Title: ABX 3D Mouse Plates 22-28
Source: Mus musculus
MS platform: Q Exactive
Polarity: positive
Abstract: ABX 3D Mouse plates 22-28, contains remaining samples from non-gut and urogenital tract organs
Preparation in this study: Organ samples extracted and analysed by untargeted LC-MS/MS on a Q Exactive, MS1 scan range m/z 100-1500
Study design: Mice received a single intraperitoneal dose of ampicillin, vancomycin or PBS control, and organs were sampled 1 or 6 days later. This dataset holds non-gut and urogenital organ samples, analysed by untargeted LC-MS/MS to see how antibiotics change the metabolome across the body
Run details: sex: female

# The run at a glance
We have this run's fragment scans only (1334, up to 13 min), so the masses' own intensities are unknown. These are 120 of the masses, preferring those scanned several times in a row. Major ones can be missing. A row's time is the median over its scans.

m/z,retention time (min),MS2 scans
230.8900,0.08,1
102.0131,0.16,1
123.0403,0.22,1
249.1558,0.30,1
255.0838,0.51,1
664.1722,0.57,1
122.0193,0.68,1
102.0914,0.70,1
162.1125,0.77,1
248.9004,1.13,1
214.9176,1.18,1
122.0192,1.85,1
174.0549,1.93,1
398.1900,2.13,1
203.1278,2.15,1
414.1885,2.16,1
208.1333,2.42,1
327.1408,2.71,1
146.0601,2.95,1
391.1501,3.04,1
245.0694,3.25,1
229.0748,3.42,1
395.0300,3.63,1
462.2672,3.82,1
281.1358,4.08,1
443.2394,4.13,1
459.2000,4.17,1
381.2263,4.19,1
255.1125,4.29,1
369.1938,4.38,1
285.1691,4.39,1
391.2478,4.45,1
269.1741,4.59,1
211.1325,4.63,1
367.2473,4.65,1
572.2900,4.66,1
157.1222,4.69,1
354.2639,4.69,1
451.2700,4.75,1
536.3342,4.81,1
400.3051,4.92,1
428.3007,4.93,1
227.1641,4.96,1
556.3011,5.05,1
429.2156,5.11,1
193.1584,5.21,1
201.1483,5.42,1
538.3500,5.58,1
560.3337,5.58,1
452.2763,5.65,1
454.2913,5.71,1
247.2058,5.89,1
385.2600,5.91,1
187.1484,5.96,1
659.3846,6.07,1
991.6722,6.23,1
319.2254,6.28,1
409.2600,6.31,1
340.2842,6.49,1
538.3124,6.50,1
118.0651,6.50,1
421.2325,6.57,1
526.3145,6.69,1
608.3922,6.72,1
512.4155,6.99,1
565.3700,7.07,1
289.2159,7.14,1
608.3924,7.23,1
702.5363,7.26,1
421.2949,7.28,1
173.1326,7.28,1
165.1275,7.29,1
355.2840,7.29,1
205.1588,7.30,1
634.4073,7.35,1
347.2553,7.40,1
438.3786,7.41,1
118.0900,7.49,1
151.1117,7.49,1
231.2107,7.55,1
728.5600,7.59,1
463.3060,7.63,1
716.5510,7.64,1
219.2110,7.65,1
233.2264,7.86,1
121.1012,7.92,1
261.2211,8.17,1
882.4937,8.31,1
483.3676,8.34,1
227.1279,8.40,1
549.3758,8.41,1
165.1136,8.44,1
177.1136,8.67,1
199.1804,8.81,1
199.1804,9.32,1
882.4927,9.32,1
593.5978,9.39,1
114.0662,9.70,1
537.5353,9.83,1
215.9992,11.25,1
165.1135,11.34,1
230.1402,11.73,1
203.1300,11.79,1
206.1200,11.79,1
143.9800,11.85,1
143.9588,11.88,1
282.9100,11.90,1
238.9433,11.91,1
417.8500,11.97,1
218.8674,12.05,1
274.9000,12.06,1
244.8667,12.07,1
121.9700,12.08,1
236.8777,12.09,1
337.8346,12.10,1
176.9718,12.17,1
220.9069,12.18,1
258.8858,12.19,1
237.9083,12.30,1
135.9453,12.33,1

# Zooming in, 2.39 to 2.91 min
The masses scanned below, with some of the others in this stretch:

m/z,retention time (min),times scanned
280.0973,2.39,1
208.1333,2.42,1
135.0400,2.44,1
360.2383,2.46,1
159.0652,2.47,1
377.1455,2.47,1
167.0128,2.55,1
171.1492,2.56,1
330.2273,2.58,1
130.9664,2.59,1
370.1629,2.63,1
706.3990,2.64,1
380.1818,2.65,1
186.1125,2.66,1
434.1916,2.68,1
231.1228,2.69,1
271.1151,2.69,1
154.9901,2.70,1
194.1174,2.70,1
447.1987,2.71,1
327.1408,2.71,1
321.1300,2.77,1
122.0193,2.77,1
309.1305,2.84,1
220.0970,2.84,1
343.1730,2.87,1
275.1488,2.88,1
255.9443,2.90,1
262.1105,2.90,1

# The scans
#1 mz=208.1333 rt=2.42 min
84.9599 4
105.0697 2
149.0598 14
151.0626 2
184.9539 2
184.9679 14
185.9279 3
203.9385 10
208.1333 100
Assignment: Tentative composition C12H18NO2+.

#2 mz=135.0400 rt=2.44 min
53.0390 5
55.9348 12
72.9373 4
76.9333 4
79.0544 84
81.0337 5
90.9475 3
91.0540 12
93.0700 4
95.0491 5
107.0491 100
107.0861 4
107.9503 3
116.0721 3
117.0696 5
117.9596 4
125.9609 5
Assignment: Small ions: 81.0337 C5H5O+, 79.0544 C6H7+. Formula: undetermined. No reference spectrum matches.

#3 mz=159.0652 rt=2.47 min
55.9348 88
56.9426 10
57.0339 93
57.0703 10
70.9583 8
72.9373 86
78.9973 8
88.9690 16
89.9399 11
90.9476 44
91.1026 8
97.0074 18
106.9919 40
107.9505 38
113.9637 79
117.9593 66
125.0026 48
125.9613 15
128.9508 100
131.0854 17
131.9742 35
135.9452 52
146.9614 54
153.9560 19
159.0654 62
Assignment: Tentative composition C7H11O4+. This scan alone may not settle the call. Some main peaks are unassigned, so the spectrum may be mixed.

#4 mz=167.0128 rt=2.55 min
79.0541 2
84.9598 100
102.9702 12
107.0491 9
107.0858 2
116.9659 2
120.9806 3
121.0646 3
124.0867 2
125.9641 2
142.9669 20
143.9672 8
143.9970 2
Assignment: Likely calcium adduct ion: CaC5H7N2O2+.

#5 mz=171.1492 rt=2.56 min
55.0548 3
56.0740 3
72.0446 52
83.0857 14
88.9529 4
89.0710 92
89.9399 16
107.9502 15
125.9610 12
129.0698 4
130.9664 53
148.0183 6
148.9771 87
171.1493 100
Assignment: [M+H]+ of C9H18N2O; best candidate, uncertain: 3-Cyclohexyl-1,1-dimethylurea, CN(C)C(=O)NC1CCCCC1.

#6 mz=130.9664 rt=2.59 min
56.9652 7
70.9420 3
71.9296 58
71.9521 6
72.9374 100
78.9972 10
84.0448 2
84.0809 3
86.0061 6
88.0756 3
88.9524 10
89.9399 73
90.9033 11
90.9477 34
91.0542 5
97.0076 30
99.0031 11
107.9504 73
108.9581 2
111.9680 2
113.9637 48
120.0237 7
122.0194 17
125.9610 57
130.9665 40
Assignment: Likely iron adduct ion: FeC2H5NO2+.

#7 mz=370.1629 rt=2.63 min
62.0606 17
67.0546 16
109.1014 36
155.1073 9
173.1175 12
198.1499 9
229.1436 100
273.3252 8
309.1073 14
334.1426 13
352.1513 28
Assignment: C14H29NO8P+; most likely C14H28NO8P as [M+H]+. No structure assigned.
Peak assignments:
  352.1513 C14H27NO7P+ loss of H2O
  334.1426 C14H25NO6P+ loss of 2 H2O
  229.1436 C12H21O4+ loss of C2H8NO4P
  198.1499 C11H20NO2+ loss of C3H9O6P
  173.1175 C9H17O3+ loss of C5H12NO5P
  155.1073 C9H15O2+
  109.1014 C8H13+
  67.0546 C5H7+
  62.0606 C2H8NO+

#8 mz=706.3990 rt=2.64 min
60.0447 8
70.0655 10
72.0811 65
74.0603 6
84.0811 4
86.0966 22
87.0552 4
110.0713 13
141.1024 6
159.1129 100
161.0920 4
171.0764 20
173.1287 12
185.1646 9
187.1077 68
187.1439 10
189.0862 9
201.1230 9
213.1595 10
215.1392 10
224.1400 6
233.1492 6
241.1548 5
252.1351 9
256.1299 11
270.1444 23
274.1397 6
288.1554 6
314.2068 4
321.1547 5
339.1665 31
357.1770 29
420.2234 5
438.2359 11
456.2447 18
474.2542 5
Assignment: C30H56N7O12+; most likely C30H55N7O12 as [M+H]+. No structure assigned.
Possible structures for C30H55N7O12 [M+H]+ (probability):
  CC(C)CC(NC(=O)C(NC(=O)C(CO)NC(=O)C(NC(=O)C(NC(=O)C(N)CO)C(C)C)C(C)O)C(C)C)C(=O)NC(C(=O)O)C(C)O (in silico), p=17%
  other, p=83%
Peak assignments:
  438.2359 C20H32N5O6+
  420.2234 C19H34NO9+
  314.2068 C15H28N3O4+
  288.1554 C12H22N3O5+
  274.1397 C11H20N3O5+
  270.1444 C12H20N3O4+
  252.1351 C12H18N3O3+
  241.1548 C12H21N2O3+
  233.1492 C10H21N2O4+
  224.1400 C11H18N3O2+
  215.1392 C10H19N2O3+
  213.1595 C11H21N2O2+
  201.1230 C9H17N2O3+
  189.0862 C7H13N2O4+
  187.1439 C9H19N2O2+
  187.1077 C8H15N2O3+
  185.1646 C10H21N2O+
  173.1287 C8H17N2O2+
  171.0764 C7H11N2O3+
  161.0920 C6H13N2O3+
  159.1129 C7H15N2O2+
  141.1024 C7H13N2O+
  110.0713 C5H8N3+
  87.0552 C3H7N2O+
  86.0966 C5H12N+
  84.0811 C5H10N+
  74.0603 C3H8NO+
  72.0811 C4H10N+
  70.0655 C4H8N+
  60.0447 C2H6NO+

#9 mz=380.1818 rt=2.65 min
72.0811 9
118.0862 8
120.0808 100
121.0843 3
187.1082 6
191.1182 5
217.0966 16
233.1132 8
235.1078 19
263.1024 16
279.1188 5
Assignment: Likely Phe-Asp-Val, CC(C)C(NC(=O)C(CC(=O)O)NC(=O)C(N)Cc1ccccc1)C(=O)O or a close isomer (C18H25N3O6, [M+H]+).
Peak assignments:
  263.1024 C13H15N2O4+ loss of C5H11NO2
  235.1078 C12H15N2O3+ loss of C6H11NO3
  233.1132 C9H17N2O5+ loss of C9H9NO
  217.0966 C12H13N2O2+ loss of C6H13NO4
  191.1182 C11H15N2O+ loss of C7H11NO5
  187.1082 C8H15N2O3+ loss of C10H11NO3
  120.0808 C8H10N+
  118.0862 C5H12NO2+
  72.0811 C4H10N+

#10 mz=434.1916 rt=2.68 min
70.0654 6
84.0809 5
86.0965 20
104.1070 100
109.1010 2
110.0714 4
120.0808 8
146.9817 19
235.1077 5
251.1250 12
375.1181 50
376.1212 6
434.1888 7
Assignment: A weak lead: LPC 9:1;O, C17H34NO8P, [M+Na]+.
Peak assignments:
  434.1888 precursor
  375.1181 C14H25NaO8P+ loss of C3H9N
  251.1250 C12H20NaO4+ loss of C5H14NO4P
  235.1077 C8H21NaO4P+ loss of C9H13NO4
  146.9817 C2H5NaO4P+
  120.0808 C8H10N+
  104.1070 C5H14NO+
  86.0965 C5H12N+
  84.0809 C5H10N+
  70.0654 C4H8N+

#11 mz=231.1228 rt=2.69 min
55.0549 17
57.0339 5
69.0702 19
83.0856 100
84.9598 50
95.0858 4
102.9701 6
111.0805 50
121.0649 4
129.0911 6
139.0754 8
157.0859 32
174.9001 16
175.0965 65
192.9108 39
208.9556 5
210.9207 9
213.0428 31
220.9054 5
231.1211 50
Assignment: C11H19O5+; most likely C11H18O5 as [M+H]+. No structure assigned.
Possible structures for C11H18O5 [M+H]+ (probability):
  8-(oxiran-2-ylmethoxy)-8-oxooctanoic acid, O=C(O)CCCCCCC(=O)OCC1CO1, p=29%
  other, p=71%
Peak assignments:
  231.1211 precursor
  175.0965 C8H15O4+ loss of C3H4O
  157.0859 C8H13O3+ loss of C3H6O2
  139.0754 C8H11O2+ loss of C3H8O3
  129.0911 C7H13O2+ loss of C4H6O3
  121.0649 C8H9O+
  111.0805 C7H11O+ loss of C4H8O4
  95.0858 C7H11+ loss of C4H8O5
  83.0856 C6H11+ loss of C5H8O5
  69.0702 C5H9+ loss of C6H10O5
  57.0339 C3H5O+ loss of C8H14O4
  55.0549 C4H7+ loss of C7H12O5

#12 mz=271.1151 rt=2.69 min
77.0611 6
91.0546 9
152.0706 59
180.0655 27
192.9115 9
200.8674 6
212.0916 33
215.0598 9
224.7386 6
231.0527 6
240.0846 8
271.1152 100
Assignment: Reads as inorganic or metal-containing ion. This scan alone may not settle the call.

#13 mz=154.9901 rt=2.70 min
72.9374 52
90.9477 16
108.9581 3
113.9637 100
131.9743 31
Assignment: Reads as inorganic or metal-containing ion.

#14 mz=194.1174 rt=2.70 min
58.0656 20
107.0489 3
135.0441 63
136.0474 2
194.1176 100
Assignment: [M]+ of C11H16NO2; best candidate, uncertain: (4-carboxyphenyl)methyl-trimethylazanium, C[N+](C)(C)Cc1ccc(C(=O)O)cc1.
Possible structures for C11H16NO2 [M]+ (probability):
  (4-carboxyphenyl)methyl-trimethylazanium, C[N+](C)(C)Cc1ccc(C(=O)O)cc1, p=58%
  (3-carboxyphenyl)methyl-trimethylazanium, C[N+](C)(C)Cc1cccc(C(=O)O)c1, p=6%
  other, p=36%
Peak assignments:
  194.1176 precursor
  135.0441 C8H7O2+ loss of C3H9N
  107.0489 C7H7O+ loss of C4H9NO
  58.0656 C3H8N+ loss of C8H8O2

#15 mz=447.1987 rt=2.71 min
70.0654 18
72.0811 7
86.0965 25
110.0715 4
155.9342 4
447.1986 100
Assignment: Tentative composition C19H32N3O7S+. The selected precursor is its M+1 isotope peak.

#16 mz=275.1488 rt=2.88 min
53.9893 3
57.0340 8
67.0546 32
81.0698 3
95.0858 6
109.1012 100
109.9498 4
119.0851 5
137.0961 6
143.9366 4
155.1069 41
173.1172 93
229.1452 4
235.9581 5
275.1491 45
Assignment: Tentative composition C13H23O6+.
Peak assignments:
  275.1491 precursor
  173.1172 C9H17O3+ loss of C4H6O3
  155.1069 C9H15O2+ loss of C4H8O4
  137.0961 C9H13O+ loss of C4H10O5
  119.0851 C9H11+
  109.1012 C8H13+ loss of C5H10O6
  95.0858 C7H11+ loss of C6H12O6
  67.0546 C5H7+
  57.0340 C3H5O+

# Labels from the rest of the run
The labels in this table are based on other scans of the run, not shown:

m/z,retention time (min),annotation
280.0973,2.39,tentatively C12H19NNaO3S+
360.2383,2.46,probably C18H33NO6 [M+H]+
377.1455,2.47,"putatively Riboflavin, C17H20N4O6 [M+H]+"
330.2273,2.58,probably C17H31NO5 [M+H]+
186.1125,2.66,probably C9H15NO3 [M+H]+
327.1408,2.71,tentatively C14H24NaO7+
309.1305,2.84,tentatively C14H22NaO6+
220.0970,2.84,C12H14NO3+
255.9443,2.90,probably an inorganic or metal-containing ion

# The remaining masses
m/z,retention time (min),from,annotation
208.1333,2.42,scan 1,tentatively C12H18NO2+
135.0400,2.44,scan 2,no label
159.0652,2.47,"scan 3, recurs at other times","tentatively C7H11O4+ (the spectrum may be mixed) (perhaps background, or a peak's tail)"
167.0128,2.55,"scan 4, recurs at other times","probably a calcium adduct ion (perhaps background, or a peak's tail)"
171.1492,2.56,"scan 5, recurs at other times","tentatively 3-Cyclohexyl-1,1-dimethylurea, C9H18N2O [M+H]+ (perhaps background, or a peak's tail)"
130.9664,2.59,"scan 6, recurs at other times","probably an iron adduct ion (perhaps background, or a peak's tail)"
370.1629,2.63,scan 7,probably C14H28NO8P [M+H]+
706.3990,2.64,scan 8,probably C30H55N7O12 [M+H]+
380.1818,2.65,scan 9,"likely Phe-Asp-Val or an isomer, C18H25N3O6 [M+H]+"
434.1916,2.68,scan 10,"tentatively LPC 9:1;O, C17H34NO8P [M+Na]+"
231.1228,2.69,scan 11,probably C11H18O5 [M+H]+
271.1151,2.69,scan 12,probably an inorganic or metal-containing ion
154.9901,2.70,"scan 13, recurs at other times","probably an inorganic or metal-containing ion (perhaps background, or a peak's tail)"
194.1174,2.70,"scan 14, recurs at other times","tentatively (4-carboxyphenyl)methyl-trimethylazanium, C11H16NO2 [M]+, usually a lab contaminant (perhaps background, or a peak's tail)"
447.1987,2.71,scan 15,perhaps an isotope peak of C19H32N3O7S+
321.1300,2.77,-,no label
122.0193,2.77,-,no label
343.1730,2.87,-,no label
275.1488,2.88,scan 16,tentatively C13H23O6+
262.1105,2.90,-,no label